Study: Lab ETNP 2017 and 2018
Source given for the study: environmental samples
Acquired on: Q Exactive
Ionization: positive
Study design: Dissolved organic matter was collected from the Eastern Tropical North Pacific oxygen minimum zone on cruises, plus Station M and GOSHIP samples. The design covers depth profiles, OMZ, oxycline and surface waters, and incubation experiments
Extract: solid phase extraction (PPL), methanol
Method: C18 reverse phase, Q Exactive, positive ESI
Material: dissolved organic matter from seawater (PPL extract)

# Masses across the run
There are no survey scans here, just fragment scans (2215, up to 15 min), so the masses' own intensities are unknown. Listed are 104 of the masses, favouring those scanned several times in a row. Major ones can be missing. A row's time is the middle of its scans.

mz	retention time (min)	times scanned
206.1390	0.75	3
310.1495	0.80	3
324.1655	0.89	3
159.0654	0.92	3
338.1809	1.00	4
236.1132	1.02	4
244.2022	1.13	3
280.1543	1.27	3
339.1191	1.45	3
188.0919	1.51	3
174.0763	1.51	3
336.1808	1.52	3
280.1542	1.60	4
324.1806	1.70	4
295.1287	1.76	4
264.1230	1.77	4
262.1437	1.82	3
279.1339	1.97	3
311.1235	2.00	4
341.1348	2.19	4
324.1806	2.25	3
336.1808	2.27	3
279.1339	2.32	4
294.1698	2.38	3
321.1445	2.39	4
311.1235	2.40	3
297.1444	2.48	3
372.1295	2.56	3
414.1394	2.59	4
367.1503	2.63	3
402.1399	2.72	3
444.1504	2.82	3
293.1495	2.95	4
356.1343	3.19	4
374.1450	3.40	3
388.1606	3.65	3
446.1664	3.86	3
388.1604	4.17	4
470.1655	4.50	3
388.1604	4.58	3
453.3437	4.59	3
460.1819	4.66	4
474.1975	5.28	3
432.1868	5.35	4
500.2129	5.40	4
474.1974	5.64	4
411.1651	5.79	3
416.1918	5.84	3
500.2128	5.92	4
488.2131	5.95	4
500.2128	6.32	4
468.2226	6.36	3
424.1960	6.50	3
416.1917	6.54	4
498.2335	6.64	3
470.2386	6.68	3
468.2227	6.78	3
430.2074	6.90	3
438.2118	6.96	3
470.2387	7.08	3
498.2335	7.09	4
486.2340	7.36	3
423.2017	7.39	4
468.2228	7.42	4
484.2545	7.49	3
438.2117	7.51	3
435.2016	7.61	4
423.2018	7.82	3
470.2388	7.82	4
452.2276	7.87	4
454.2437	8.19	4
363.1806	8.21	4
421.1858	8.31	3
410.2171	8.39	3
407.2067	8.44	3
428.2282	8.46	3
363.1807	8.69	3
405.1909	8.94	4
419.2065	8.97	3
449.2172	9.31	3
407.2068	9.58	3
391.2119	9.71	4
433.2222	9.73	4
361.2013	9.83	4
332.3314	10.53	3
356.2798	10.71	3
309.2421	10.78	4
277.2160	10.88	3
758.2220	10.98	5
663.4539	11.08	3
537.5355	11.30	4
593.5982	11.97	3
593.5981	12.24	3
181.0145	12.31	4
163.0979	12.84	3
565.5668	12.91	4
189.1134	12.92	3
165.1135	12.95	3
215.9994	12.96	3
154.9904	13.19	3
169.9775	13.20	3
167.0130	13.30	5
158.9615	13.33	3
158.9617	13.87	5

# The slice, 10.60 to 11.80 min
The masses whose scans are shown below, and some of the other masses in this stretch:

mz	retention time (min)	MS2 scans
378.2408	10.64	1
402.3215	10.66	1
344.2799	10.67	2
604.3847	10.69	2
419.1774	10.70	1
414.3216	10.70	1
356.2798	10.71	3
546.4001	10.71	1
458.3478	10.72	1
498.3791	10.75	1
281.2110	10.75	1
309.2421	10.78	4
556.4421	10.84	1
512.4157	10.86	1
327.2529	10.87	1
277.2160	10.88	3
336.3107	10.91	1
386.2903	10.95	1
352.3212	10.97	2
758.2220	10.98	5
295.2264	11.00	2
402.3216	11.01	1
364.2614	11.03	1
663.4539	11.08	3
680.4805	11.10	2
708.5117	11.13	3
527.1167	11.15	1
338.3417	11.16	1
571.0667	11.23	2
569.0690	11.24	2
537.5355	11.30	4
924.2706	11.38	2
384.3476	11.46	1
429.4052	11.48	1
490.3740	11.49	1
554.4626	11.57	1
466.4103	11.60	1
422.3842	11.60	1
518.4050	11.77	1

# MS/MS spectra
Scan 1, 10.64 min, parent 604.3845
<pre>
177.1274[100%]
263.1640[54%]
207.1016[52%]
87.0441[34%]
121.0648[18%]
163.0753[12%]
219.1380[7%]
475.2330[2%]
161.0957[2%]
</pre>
Likely Cc1cc(CCC(=O)OCCOCCOCCOC(=O)CCc2cc(C)c(O)c(C(C)(C)C)c2)cc(C(C)(C)C)c1O (C34H50O8, [M+NH4]+). Estimated probability 0.85.
Fragment ions: 263.1640 C16H23O3+ from *CCOC(=O)CCc1cc(C)c(O)c(C(C)(C)C)c1; 219.1380 C14H19O2+ from *C(=O)CCc1cc(C)c(O)c(C(C)(C)C)c1; 207.1016 C12H15O3+; 177.1274 C12H17O+ from *Cc1cc(C)c(O)c(C(C)(C)C)c1; 163.0753 C10H11O2+; 121.0648 C8H9O+; 87.0441 C4H7O2+
Possible structures for C34H50O8 [M+NH4]+ (probability): Cc1cc(CCC(=O)OCCOCCOCCOC(=O)CCc2cc(C)c(O)c(C(C)(C)C)c2)cc(C(C)(C)C)c1O 85%; other 15%

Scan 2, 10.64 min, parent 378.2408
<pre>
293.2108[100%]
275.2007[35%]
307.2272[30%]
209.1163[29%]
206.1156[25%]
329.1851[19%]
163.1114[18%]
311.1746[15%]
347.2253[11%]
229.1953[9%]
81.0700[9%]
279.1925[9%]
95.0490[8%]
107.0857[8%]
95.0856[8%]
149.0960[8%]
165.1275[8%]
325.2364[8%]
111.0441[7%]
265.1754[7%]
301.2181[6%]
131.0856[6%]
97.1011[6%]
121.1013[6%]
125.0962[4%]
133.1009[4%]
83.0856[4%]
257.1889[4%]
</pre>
Ranked ion formulas (unconfirmed): C18H37NO5P+ 0.21. Low-mass fragments fit 165.1275 C11H17O+, 149.0960 C10H13O+, 131.0856 C10H11+, 121.1013 C9H13+, 111.0441 C6H7O2+, 107.0857 C8H11+, 97.1011 C7H13+, 95.0856 C7H11+, 95.0490 C6H7O+, 81.0700 C6H9+.

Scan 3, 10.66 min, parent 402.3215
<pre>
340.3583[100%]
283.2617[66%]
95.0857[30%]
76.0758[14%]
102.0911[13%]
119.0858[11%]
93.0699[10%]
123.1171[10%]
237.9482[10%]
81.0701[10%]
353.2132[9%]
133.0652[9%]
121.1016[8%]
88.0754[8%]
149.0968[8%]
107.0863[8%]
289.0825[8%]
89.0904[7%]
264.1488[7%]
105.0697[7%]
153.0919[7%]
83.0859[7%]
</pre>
Low-mass fragments fit 149.0968 C10H13O+, 123.1171 C9H15+, 121.1016 C9H13+, 119.0858 C9H11+, 107.0863 C8H11+, 105.0697 C8H9+, 95.0857 C7H11+, 93.0699 C7H9+, 88.0754 C4H10NO+, 83.0859 C6H11+, 81.0701 C6H9+, 76.0758 C3H10NO+.

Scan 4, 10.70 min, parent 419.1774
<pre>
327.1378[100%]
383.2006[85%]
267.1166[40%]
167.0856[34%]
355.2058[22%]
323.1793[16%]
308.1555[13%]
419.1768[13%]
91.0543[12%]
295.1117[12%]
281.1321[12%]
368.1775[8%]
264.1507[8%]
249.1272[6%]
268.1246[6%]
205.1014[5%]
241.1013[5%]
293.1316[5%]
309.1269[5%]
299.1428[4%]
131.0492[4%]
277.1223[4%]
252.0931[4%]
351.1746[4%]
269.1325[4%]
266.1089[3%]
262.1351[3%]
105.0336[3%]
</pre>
Ranked ion formulas (unconfirmed): C27H28ClO2+ 0.25. Losses from the precursor: HCl to 383.2006. Low-mass fragments fit 91.0543 C7H7+.

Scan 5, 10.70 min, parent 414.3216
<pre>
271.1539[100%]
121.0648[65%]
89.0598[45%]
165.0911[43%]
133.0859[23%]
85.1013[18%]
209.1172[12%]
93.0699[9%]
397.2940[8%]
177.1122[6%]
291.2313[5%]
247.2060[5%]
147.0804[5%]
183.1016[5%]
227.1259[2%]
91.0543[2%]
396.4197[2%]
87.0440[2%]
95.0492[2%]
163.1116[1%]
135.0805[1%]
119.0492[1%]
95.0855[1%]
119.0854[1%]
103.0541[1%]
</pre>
Ion C23H44NO5+, likely [M+NH4]+ of C23H40O5; structure open. Estimated probability 1.00.
Fragment ions: 397.2940 C23H41O5+ (loss of NH3); 271.1539 C14H23O5+; 209.1172 C12H17O3+; 183.1016 C10H15O3+; 165.0911 C10H13O2+; 147.0804 C10H11O+; 121.0648 C8H9O+; 93.0699 C7H9+; 85.1013 C6H13+

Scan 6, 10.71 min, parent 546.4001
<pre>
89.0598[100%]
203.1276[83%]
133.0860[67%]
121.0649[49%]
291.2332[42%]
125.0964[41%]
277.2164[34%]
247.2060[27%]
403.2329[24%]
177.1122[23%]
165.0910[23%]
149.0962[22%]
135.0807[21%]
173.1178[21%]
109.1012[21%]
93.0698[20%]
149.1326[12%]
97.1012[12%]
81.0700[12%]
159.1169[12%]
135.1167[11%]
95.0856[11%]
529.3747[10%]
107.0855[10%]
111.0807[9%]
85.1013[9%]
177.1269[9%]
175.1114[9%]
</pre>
[M+NH4]+ of C29H52O8; a weak lead is CCCCCCCCCc1ccc(OCCOCCOCCOCCOCCOCCOCCO)cc1 or something close to it. Estimated probability 0.52.
Fragment ions: 529.3747 C29H53O8+ (loss of NH3); 403.2329 C20H35O8+; 291.2332 C19H31O2+; 277.2164 C18H29O2+; 247.2060 C17H27O+; 203.1276 C10H19O4+; 177.1269 C12H17O+; 175.1114 C12H15O+; 173.1178 C9H17O3+; 165.0910 C10H13O2+; 159.1169 C12H15+; 149.1326 C11H17+; 149.0962 C10H13O+; 135.1167 C10H15+; 135.0807 C9H11O+; 125.0964 C8H13O+; 121.0649 C8H9O+; 111.0807 C7H11O+; 109.1012 C8H13+; 107.0855 C8H11+; 97.1012 C7H13+; 95.0856 C7H11+; 93.0698 C7H9+; 85.1013 C6H13+; 81.0700 C6H9+
Possible structures for C29H52O8 [M+NH4]+ (probability): CCCCCCCCCc1ccc(OCCOCCOCCOCCOCCOCCOCCO)cc1 22%; CCCCCCC(C)(C)c1ccc(OCCOCCOCCOCCOCCOCCOCCO)cc1 11%; CCCCCCCCCc1ccccc1OCCOCCOCCOCCOCCOCCOCCO 5%; CCC(C)CCC(CC)c1ccc(OCCOCCOCCOCCOCCOCCOCCO)cc1 4%; other 58%

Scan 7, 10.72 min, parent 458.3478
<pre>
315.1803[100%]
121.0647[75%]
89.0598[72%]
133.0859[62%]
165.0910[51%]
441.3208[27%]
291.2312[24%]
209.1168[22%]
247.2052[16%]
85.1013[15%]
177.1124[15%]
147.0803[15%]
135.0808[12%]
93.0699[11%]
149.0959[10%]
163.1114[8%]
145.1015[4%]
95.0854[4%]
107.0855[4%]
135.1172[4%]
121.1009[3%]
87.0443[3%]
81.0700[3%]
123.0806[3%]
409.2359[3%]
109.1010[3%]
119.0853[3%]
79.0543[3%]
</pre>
Ion C25H48NO6+, likely [M+NH4]+ of C25H44O6; structure open. Estimated probability 0.99.
Fragment ions: 441.3208 C25H45O6+ (loss of NH3); 315.1803 C16H27O6+; 247.2052 C17H27O+; 209.1168 C12H17O3+; 165.0910 C10H13O2+; 163.1114 C11H15O+; 149.0959 C10H13O+; 147.0803 C10H11O+; 145.1015 C11H13+; 135.0808 C9H11O+; 121.0647 C8H9O+; 107.0855 C8H11+; 95.0854 C7H11+; 93.0699 C7H9+; 85.1013 C6H13+
Possible structures for C25H44O6 [M+NH4]+ (probability): CCCCCCC(C)(C)c1ccc(OCCOCCOCCOCCOCCO)cc1 28%; CCCCCCCCCc1ccc(OCCOCCOCCOCCOCCO)cc1 14%; other 58%

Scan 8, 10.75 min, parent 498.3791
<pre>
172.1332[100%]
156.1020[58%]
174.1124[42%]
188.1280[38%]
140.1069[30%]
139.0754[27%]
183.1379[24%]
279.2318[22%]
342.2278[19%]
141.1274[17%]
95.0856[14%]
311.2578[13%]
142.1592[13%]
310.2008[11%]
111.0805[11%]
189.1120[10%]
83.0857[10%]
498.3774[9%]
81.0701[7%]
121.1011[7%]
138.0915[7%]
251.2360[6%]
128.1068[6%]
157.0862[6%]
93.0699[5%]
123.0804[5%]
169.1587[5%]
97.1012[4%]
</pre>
Ion C28H52NO6+, likely [M+H]+ of C28H51NO6; structure open. Estimated probability 0.86. Class: Fatty Acyls.
Fragment ions: 498.3774 precursor; 342.2278 C18H32NO5+; 311.2578 C19H35O3+; 310.2008 C17H28NO4+; 279.2318 C18H31O2+; 251.2360 C17H31O+; 189.1120 C9H17O4+; 188.1280 C9H18NO3+; 183.1379 C11H19O2+; 174.1124 C8H16NO3+; 172.1332 C9H18NO2+; 169.1587 C11H21O+; 157.0862 C8H13O3+; 156.1020 C8H14NO2+; 142.1592 C9H20N+; 141.1274 C9H17O+; 140.1069 C8H14NO+; 139.0754 C8H11O2+; 138.0915 C8H12NO+; 128.1068 C7H14NO+; 123.0804 C8H11O+; 121.1011 C9H13+; 111.0805 C7H11O+; 97.1012 C7H13+; 95.0856 C7H11+; 93.0699 C7H9+; 83.0857 C6H11+; 81.0701 C6H9+

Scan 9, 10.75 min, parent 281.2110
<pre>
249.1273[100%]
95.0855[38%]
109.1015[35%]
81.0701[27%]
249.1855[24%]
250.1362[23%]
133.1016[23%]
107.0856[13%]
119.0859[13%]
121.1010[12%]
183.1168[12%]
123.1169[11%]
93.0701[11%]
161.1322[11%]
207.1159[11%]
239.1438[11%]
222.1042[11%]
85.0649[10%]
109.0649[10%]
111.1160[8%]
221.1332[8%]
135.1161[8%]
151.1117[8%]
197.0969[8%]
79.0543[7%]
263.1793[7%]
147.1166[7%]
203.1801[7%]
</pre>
Ion formula C17H29O3+; adduct and structure open. Estimated probability 0.99.
Fragment ions: 249.1855 C16H25O2+ (loss of CH4O); 203.1801 C15H23+ (loss of C2H6O3); 183.1168 C14H15+; 161.1322 C12H17+; 151.1117 C10H15O+; 147.1166 C11H15+; 135.1161 C10H15+; 133.1016 C10H13+; 123.1169 C9H15+; 121.1010 C9H13+; 119.0859 C9H11+; 111.1160 C8H15+; 109.1015 C8H13+; 109.0649 C7H9O+; 107.0856 C8H11+; 95.0855 C7H11+; 93.0701 C7H9+; 85.0649 C5H9O+; 81.0701 C6H9+; 79.0543 C6H7+

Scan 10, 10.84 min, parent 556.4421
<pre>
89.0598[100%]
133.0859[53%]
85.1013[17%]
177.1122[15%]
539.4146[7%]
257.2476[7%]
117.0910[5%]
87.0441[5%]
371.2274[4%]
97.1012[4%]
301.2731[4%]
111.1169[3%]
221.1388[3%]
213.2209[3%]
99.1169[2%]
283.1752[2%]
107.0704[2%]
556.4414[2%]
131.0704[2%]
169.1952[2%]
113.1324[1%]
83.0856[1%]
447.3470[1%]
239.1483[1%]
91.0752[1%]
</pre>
[M+NH4]+ of C28H58O9; a weak lead is Octaethylene glycol monododecyl ether, CCCCCCCCCCCCOCCOCCOCCOCCOCCOCCOCCOCCO or something close to it. Estimated probability 0.58.
Fragment ions: 556.4414 precursor; 539.4146 C28H59O9+ (loss of NH3); 371.2274 C16H35O9+; 257.2476 C16H33O2+; 177.1122 C8H17O4+; 133.0859 C6H13O3+; 117.0910 C6H13O2+; 89.0598 C4H9O2+; 87.0441 C4H7O2+; 85.1013 C6H13+

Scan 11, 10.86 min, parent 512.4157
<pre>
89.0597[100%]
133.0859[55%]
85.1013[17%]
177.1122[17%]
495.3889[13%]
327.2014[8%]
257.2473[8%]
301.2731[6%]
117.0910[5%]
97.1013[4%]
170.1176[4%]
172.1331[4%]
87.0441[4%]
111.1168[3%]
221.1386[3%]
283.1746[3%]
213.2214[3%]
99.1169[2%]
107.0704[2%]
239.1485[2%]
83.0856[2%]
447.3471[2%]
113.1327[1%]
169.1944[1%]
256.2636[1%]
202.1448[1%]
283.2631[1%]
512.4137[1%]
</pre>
[M+NH4]+ of C26H54O8; probably Dodecylheptaglycol, CCCCCCCCCCCCOCCOCCOCCOCCOCCOCCOCCO or a near isomer. Estimated probability 0.70. Class: Organooxygen compounds.
Fragment ions: 512.4137 precursor; 495.3889 C26H55O8+ (loss of NH3); 327.2014 C14H31O8+; 257.2473 C16H33O2+; 177.1122 C8H17O4+; 133.0859 C6H13O3+; 117.0910 C6H13O2+; 97.1013 C7H13+; 89.0597 C4H9O2+; 85.1013 C6H13+

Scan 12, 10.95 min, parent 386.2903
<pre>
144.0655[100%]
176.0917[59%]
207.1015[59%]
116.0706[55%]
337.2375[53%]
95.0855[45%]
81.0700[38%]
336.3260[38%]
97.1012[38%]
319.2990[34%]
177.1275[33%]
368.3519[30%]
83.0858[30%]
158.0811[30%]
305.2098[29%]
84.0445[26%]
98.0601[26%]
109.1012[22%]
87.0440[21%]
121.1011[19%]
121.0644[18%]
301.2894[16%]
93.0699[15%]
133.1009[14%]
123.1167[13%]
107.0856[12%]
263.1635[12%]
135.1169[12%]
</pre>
Ion C21H40NO5+, likely [M+H]+ of C21H39NO5; structure open. Estimated probability 0.96.
Fragment ions: 337.2375 C20H33O4+; 305.2098 C19H29O3+; 207.1015 C12H15O3+; 177.1275 C12H17O+; 176.0917 C7H14NO4+; 158.0811 C7H12NO3+; 144.0655 C6H10NO3+; 135.1169 C10H15+; 133.1009 C10H13+; 123.1167 C9H15+; 121.1011 C9H13+; 121.0644 C8H9O+; 116.0706 C5H10NO2+; 109.1012 C8H13+; 107.0856 C8H11+; 98.0601 C5H8NO+; 97.1012 C7H13+; 95.0855 C7H11+; 93.0699 C7H9+; 87.0440 C4H7O2+; 84.0445 C4H6NO+; 83.0858 C6H11+; 81.0700 C6H9+
Possible structures for C21H39NO5 [M+H]+ (probability): dimethyl 2-(tetradecanoylamino)pentanedioate, CCCCCCCCCCCCCC(=O)NC(CCC(=O)OC)C(=O)OC 21%; other 79%

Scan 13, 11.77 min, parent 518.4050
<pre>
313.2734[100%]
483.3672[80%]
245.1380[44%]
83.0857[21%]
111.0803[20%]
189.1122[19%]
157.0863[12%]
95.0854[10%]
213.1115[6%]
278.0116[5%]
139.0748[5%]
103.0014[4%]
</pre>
Ion formula C28H56NO7+; adduct and structure open. Estimated probability 1.00.
Fragment ions: 483.3672 C28H51O6+ (loss of H2O + NH3); 313.2734 C19H37O3+; 245.1380 C12H21O5+; 213.1115 C11H17O4+; 189.1122 C9H17O4+; 157.0863 C8H13O3+; 139.0748 C8H11O2+; 111.0803 C7H11O+; 95.0854 C7H11+; 83.0857 C6H11+

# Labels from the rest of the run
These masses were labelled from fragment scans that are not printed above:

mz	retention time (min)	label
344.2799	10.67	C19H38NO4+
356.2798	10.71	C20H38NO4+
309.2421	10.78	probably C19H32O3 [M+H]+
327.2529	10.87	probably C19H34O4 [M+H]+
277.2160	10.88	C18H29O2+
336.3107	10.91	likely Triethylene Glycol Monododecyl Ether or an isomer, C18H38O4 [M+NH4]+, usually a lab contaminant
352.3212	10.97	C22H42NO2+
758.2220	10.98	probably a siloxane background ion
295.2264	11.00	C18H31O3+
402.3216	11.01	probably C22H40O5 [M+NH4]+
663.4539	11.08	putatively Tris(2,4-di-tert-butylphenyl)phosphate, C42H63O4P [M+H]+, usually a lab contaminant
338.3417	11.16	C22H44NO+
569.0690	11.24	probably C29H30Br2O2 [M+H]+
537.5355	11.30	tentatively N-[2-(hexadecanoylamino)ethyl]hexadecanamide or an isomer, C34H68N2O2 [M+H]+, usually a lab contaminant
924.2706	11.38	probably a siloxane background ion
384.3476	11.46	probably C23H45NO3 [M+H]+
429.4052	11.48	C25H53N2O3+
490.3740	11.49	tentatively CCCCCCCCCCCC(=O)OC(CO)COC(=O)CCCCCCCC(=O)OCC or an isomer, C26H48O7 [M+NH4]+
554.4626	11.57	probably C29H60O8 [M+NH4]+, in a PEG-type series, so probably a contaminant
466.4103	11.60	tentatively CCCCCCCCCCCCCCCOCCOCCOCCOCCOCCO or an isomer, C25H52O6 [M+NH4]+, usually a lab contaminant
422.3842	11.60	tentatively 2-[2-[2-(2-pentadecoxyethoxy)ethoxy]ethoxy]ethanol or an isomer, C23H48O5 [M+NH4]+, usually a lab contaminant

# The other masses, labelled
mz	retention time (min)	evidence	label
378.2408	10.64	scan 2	no label
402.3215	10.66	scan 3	no label
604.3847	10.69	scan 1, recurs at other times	likely Cc1cc(CCC(=O)OCCOCCOCCOC(=O)CCc2cc(C)c(O)c(C(C)(C)C)c2)cc(C(C)(C)C)c1O, C34H50O8 [M+NH4]+, usually a lab contaminant (perhaps background, or a peak's tail)
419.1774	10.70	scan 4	no label
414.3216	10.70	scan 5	probably C23H40O5 [M+NH4]+
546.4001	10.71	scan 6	tentatively CCCCCCCCCc1ccc(OCCOCCOCCOCCOCCOCCOCCO)cc1 or an isomer, C29H52O8 [M+NH4]+, usually a lab contaminant
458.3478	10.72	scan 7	probably C25H44O6 [M+NH4]+
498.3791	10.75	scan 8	probably C28H51NO6 [M+H]+
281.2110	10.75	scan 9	C17H29O3+
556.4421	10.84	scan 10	tentatively Octaethylene glycol monododecyl ether or an isomer, C28H58O9 [M+NH4]+, usually a lab contaminant
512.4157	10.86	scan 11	likely Dodecylheptaglycol or an isomer, C26H54O8 [M+NH4]+, usually a lab contaminant
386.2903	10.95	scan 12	probably C21H39NO5 [M+H]+
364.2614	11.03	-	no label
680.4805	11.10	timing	probably [M+NH4]+ of the molecule that gives 663.4539 (putatively Tris(2,4-di-tert-butylphenyl)phosphate), usually a lab contaminant
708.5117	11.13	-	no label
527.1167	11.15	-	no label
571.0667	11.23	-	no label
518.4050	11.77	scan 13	C28H56NO7+

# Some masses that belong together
- At 11.08 min, 2 masses probably come from one molecule, putatively Tris(2,4-di-tert-butylphenyl)phosphate (C42H63O4P), usually a lab contaminant: 663.4539 [M+H]+ and 680.4805 [M+NH4]+.